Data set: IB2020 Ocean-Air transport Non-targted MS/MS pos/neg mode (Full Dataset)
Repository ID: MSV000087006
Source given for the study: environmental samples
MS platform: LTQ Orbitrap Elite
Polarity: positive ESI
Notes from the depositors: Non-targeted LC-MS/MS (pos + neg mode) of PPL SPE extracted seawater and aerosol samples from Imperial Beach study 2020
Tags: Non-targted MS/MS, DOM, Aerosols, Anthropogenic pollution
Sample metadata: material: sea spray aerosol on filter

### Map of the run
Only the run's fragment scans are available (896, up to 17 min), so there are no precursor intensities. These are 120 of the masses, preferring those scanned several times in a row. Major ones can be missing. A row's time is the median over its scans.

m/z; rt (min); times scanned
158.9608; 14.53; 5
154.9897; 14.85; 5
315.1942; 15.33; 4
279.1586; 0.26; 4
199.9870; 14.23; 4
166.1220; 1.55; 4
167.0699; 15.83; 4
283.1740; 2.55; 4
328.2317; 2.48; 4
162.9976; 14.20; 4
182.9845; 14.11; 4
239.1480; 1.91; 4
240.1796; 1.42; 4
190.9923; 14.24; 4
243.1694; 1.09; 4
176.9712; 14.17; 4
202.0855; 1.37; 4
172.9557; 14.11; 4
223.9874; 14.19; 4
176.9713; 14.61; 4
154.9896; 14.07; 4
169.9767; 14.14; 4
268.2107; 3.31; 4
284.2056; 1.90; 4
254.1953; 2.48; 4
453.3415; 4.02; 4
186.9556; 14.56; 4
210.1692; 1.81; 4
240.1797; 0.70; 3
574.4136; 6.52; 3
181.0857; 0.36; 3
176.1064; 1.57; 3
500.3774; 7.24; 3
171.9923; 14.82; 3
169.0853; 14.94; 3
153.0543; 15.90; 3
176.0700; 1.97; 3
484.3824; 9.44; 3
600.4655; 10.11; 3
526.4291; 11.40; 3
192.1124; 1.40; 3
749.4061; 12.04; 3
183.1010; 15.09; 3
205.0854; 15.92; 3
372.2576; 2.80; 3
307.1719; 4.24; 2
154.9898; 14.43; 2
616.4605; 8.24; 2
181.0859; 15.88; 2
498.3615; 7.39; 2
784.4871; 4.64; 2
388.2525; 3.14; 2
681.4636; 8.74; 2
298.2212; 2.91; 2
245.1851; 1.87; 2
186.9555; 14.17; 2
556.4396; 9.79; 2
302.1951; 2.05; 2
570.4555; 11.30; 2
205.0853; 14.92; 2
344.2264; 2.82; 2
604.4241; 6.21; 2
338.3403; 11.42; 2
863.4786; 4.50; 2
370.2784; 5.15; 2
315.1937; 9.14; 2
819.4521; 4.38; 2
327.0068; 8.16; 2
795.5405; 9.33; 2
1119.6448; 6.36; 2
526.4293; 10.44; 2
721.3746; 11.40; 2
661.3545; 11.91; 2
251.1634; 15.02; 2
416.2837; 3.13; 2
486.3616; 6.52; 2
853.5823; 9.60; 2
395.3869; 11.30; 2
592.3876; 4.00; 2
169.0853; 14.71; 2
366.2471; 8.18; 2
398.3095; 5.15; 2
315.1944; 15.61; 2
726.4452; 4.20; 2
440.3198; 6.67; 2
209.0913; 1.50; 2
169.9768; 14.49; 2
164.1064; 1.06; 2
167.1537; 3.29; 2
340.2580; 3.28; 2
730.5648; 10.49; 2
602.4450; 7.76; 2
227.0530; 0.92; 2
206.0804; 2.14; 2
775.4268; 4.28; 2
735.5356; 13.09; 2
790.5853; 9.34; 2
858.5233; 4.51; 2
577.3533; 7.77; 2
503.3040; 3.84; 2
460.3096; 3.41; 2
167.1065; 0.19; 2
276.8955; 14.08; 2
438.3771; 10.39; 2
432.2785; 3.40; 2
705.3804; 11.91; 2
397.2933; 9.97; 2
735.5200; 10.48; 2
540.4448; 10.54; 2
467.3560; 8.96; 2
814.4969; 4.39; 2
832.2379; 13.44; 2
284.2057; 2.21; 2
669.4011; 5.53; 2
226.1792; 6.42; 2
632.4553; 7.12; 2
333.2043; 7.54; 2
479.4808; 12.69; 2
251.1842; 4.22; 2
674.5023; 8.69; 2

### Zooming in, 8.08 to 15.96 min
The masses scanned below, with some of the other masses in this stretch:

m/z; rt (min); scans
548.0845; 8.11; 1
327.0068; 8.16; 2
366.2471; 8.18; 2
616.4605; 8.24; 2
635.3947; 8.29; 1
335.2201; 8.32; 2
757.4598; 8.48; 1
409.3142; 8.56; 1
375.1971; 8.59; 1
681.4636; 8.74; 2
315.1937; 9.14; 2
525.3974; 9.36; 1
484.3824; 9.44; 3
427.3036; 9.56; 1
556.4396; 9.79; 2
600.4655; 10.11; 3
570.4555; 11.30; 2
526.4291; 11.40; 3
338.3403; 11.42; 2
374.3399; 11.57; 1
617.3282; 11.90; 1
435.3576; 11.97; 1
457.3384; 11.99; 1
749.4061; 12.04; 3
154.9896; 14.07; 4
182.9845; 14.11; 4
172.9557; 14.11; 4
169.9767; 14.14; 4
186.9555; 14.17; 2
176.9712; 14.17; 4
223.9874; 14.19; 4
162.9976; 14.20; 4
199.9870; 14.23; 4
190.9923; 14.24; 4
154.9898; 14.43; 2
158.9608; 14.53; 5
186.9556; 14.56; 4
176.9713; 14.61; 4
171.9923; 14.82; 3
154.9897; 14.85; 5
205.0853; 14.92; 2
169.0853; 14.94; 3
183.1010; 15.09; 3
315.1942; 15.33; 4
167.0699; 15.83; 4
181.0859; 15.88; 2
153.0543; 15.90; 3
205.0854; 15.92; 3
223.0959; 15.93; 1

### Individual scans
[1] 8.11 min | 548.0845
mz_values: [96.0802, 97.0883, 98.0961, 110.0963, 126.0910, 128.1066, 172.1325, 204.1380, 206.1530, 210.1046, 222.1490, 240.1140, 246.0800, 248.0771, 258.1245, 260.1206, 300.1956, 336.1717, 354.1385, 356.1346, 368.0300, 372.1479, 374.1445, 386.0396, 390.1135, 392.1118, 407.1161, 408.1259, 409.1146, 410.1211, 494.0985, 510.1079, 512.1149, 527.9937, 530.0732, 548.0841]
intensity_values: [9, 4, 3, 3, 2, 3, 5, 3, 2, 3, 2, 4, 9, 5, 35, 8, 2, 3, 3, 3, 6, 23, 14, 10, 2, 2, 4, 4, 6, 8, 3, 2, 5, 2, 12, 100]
Neutral losses: H2O to 530.0732. By mass alone: 172.1325 C9H18NO2+, 128.1066 C7H14NO+, 110.0963 C7H12N+, 98.0961 C6H12N+, 96.0802 C6H10N+.

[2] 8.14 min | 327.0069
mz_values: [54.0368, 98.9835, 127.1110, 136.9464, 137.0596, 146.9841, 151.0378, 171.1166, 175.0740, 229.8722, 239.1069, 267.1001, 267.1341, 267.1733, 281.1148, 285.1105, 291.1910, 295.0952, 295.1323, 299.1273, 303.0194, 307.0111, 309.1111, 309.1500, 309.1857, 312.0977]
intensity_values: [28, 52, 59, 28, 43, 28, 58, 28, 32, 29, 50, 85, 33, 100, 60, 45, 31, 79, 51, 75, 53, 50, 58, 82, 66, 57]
Tentative composition C9H19Cl3O4P+. A better scan would help confirm this.

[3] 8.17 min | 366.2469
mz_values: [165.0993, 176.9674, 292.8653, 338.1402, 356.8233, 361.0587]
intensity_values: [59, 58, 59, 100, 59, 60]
Composition C17H36NO7+; not identified further. A better scan would help confirm this.

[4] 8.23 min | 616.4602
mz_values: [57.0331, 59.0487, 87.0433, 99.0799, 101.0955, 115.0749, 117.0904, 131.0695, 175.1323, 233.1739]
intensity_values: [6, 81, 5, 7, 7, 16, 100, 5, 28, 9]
[M+NH4]+ of C30H62O11, probably PPG (10), CC(O)COC(C)COC(C)COC(C)COC(C)COC(C)COC(C)COC(C)COC(C)COC(C)CO. Confidence 0.80.
Ranked candidates for C30H62O11 [M+NH4]+:
  PPG (10), CC(O)COC(C)COC(C)COC(C)COC(C)COC(C)COC(C)COC(C)COC(C)COC(C)CO 80%
  CC(O)COC(C)COC(C)COC(C)COC(C)COCC(C)OCC(C)OCC(C)OCC(C)OCC(C)O 6%
  something else 14%

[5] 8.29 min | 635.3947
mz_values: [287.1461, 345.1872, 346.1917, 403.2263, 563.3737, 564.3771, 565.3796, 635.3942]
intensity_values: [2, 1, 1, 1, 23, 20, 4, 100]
Tentative composition C30H60NaO12+. Another ion of the same compound would help confirm this.

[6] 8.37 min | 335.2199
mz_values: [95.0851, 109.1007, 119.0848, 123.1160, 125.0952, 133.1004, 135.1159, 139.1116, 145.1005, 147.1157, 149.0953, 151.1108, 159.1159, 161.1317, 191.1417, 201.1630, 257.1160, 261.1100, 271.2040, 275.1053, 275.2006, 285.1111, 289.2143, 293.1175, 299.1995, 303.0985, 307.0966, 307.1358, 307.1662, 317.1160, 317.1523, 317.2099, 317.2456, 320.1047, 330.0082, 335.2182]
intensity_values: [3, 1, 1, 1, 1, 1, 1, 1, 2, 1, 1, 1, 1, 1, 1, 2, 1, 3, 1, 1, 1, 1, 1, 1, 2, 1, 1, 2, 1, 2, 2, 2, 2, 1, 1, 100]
Neutral losses: H2O to 317.2099, 2 H2O to 299.1995, CH2O2 to 289.2143, CH2O2 + H2O to 271.2040. Composition C20H31O4+; not identified further. Confidence 0.97.

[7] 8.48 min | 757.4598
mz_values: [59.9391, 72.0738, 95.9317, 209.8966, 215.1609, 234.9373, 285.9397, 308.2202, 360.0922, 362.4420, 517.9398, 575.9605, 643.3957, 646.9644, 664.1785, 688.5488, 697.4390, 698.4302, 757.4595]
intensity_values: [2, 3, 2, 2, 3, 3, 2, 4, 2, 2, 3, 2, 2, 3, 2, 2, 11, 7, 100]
Neutral losses: C2H4O2 to 697.4390. Tentative composition C42H65N2O10+. A better scan would help confirm this.

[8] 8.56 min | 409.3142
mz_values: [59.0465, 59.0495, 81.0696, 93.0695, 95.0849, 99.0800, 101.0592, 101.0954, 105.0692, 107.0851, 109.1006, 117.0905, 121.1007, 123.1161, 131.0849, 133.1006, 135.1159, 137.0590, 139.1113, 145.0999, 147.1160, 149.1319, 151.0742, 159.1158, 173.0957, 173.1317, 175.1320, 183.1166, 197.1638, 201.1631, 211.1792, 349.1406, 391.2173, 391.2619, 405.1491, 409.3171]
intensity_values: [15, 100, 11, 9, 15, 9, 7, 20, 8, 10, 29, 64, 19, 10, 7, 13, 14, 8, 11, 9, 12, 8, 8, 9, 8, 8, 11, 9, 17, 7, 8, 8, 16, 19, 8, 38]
Likely formula C21H44O7 ([M+H]+, ion C21H45O7+). A better scan would help confirm this. Confidence 0.71.
Ranked candidates for C21H44O7 [M+H]+:
  CC(O)COC(C)COC(C)COC(C)COC(C)COC(C)COC(C)C (in silico) 7%
  CC(C)OC(C)COC(C)COC(C)COC(C)COC(C)COC(C)CO 3%
  something else 90%

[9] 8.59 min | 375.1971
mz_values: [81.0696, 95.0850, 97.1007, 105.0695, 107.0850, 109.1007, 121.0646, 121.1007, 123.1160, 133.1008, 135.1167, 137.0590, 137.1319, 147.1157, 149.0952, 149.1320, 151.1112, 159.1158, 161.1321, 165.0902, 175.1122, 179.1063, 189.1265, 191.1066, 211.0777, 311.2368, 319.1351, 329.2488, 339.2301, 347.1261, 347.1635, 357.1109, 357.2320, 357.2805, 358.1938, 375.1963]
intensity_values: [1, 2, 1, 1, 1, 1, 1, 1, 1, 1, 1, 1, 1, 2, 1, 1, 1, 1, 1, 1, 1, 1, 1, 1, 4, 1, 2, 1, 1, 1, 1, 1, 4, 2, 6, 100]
Neutral losses: C4H8 to 319.1351. Tentative composition C16H32NaO8+. The call may need more than this one scan. Confidence 0.61.

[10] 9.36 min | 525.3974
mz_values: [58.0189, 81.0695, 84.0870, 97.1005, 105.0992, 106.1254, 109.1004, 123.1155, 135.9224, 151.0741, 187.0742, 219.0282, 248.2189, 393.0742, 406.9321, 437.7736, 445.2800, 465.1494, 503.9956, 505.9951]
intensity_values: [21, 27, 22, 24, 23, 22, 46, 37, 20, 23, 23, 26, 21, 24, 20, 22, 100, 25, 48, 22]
Tentative composition C27H57O9+. A better scan would help confirm this.

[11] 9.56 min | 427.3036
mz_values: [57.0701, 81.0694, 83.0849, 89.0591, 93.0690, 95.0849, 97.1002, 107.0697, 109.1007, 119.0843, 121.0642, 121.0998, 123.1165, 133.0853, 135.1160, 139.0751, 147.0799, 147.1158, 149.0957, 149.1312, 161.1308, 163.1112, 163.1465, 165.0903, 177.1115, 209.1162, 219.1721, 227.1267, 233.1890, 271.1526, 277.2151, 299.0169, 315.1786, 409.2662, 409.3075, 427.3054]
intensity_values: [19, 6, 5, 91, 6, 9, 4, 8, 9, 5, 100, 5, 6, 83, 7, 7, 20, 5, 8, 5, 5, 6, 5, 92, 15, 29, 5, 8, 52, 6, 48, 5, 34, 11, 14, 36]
[M+H]+ of C24H42O6; best candidate, uncertain: CC(C)(C)CC(C)(C)c1ccc(OCCOCCOCCOCCOCCO)cc1. Confidence 0.69. Class: Benzene and substituted derivatives.
Ranked candidates for C24H42O6 [M+H]+:
  CC(C)(C)CC(C)(C)c1ccc(OCCOCCOCCOCCOCCO)cc1 69%
  something else 31%

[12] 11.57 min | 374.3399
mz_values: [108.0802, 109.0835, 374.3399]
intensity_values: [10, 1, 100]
Likely formula C25H43NO ([M+H]+, ion C25H44NO+). Confidence 0.70.
Ranked candidates for C25H43NO [M+H]+:
  N-(4-methylphenyl)octadecanamide, CCCCCCCCCCCCCCCCCC(=O)Nc1ccc(C)cc1 16%
  something else 84%

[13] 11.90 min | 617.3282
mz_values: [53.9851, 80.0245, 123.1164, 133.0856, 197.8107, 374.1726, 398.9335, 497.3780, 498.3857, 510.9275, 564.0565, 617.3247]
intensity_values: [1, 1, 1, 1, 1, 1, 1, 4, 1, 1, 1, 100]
By mass alone: 133.0856 C6H13O3+, 123.1164 C9H15+.

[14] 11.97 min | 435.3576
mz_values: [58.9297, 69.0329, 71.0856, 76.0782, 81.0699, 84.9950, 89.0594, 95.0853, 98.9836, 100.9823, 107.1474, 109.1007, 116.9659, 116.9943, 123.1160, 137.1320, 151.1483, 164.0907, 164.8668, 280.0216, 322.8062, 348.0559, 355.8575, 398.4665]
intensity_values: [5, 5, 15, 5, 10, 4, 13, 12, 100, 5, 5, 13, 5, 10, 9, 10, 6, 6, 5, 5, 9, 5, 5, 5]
Tentatively Tris(2-ethylhexyl)phosphate, CCCCC(CC)COP(=O)(OCC(CC)CCCC)OCC(CC)CCCC or a related isomer (C24H51O4P, [M+H]+). Confidence 0.60. Class: Organic phosphoric acids and derivatives.
Ranked candidates for C24H51O4P [M+H]+:
  Tris(2-ethylhexyl)phosphate, CCCCC(CC)COP(=O)(OCC(CC)CCCC)OCC(CC)CCCC 39%
  something else 61%

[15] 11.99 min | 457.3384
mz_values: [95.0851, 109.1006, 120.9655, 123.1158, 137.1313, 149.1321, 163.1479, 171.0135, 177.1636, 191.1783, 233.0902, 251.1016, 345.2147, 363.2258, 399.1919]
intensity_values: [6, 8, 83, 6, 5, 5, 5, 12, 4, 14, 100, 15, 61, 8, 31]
Elutes with scan 14, and together they fit one molecule, C24H51O4P, as [M+H]+ there and [M+Na]+ here. [M+Na]+ of C24H51O4P, probably Tris(2-ethylhexyl)phosphate, CCCCC(CC)COP(=O)(OCC(CC)CCCC)OCC(CC)CCCC. Confidence 0.83.
Ranked candidates for C24H51O4P [M+Na]+:
  Tris(2-ethylhexyl)phosphate, CCCCC(CC)COP(=O)(OCC(CC)CCCC)OCC(CC)CCCC 83%
  trioctyl phosphate, CCCCCCCCOP(=O)(OCCCCCCCC)OCCCCCCCC 5%
  something else 12%

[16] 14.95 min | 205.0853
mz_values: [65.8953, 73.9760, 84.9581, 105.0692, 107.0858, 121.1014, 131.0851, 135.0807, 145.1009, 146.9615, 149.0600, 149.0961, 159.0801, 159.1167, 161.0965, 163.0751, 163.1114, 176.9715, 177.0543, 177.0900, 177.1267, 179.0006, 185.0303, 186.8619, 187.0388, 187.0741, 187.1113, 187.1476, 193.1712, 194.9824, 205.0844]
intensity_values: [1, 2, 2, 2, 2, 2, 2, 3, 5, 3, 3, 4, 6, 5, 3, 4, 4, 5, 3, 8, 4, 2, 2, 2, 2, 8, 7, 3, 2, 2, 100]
Composition C12H13O3+; not identified further. Confidence 0.94.

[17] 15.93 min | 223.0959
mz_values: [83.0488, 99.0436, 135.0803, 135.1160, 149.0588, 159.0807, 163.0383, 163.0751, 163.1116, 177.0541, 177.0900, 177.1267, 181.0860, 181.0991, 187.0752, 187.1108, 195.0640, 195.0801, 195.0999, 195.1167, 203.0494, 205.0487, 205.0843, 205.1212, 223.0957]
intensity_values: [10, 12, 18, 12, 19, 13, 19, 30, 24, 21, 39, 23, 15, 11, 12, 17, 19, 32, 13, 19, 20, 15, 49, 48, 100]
Neutral losses: H2O to 205.0843, CH2O2 to 177.0900, C2H6O to 177.0541, C2H4O2 to 163.0751. Tentative composition C12H15O4+. Confidence 0.86.

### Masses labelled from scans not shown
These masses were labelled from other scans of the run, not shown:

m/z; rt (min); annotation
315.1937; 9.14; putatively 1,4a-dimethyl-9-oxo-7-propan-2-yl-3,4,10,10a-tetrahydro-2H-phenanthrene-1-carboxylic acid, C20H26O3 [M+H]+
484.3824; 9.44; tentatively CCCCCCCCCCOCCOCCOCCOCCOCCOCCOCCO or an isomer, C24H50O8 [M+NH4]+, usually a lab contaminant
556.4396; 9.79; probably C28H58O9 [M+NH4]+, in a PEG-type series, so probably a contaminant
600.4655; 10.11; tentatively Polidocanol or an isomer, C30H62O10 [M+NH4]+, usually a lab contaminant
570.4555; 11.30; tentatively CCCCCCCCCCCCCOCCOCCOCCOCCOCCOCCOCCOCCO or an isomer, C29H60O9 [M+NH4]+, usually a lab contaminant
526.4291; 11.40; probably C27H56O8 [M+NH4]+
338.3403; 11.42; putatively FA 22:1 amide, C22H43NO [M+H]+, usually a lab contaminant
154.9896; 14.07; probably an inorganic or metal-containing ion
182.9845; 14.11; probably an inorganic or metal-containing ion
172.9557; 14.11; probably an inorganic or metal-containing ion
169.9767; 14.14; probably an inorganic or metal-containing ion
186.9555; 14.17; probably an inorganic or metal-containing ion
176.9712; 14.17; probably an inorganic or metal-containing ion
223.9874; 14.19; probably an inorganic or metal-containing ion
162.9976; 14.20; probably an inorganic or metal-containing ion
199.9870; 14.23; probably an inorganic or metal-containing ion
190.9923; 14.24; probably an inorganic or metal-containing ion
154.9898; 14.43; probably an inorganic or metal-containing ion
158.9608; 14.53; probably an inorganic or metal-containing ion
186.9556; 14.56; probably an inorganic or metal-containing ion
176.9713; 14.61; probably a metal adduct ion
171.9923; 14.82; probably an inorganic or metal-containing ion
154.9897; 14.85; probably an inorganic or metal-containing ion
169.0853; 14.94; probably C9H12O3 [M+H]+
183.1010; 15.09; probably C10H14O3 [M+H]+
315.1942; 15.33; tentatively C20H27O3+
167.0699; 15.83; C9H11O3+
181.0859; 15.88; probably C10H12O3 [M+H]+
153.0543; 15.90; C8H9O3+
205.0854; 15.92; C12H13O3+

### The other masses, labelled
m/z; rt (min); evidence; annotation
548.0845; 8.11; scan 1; no label
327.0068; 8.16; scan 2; tentatively C9H19Cl3O4P+
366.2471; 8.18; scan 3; probably C17H36NO7+
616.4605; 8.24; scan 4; likely PPG (10), C30H62O11 [M+NH4]+, usually a lab contaminant
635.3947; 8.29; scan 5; tentatively C30H60NaO12+
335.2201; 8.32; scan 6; C20H31O4+
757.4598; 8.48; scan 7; tentatively C42H65N2O10+
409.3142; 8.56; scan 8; probably C21H44O7 [M+H]+
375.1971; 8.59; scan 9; tentatively C16H32NaO8+
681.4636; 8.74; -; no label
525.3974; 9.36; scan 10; tentatively C27H57O9+
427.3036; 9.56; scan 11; tentatively CC(C)(C)CC(C)(C)c1ccc(OCCOCCOCCOCCOCCO)cc1, C24H42O6 [M+H]+, usually a lab contaminant
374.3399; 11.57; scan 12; probably C25H43NO [M+H]+
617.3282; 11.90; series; probably an ethoxylated polymer, in a series 44.026 Da apart in neutral mass
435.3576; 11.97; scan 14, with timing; probably [M+H]+ of the molecule that gives 457.3384 (likely Tris(2-ethylhexyl)phosphate), usually a lab contaminant
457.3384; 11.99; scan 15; likely Tris(2-ethylhexyl)phosphate, C24H51O4P [M+Na]+, usually a lab contaminant
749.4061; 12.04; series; probably an ethoxylated polymer, in a series 44.026 Da apart in neutral mass
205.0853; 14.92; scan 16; C12H13O3+
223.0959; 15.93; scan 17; tentatively C12H15O4+

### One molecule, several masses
- At 11.99 min, 2 masses probably come from one molecule, likely Tris(2-ethylhexyl)phosphate (C24H51O4P), usually a lab contaminant: 457.3384 [M+Na]+ and 435.3576 [M+H]+.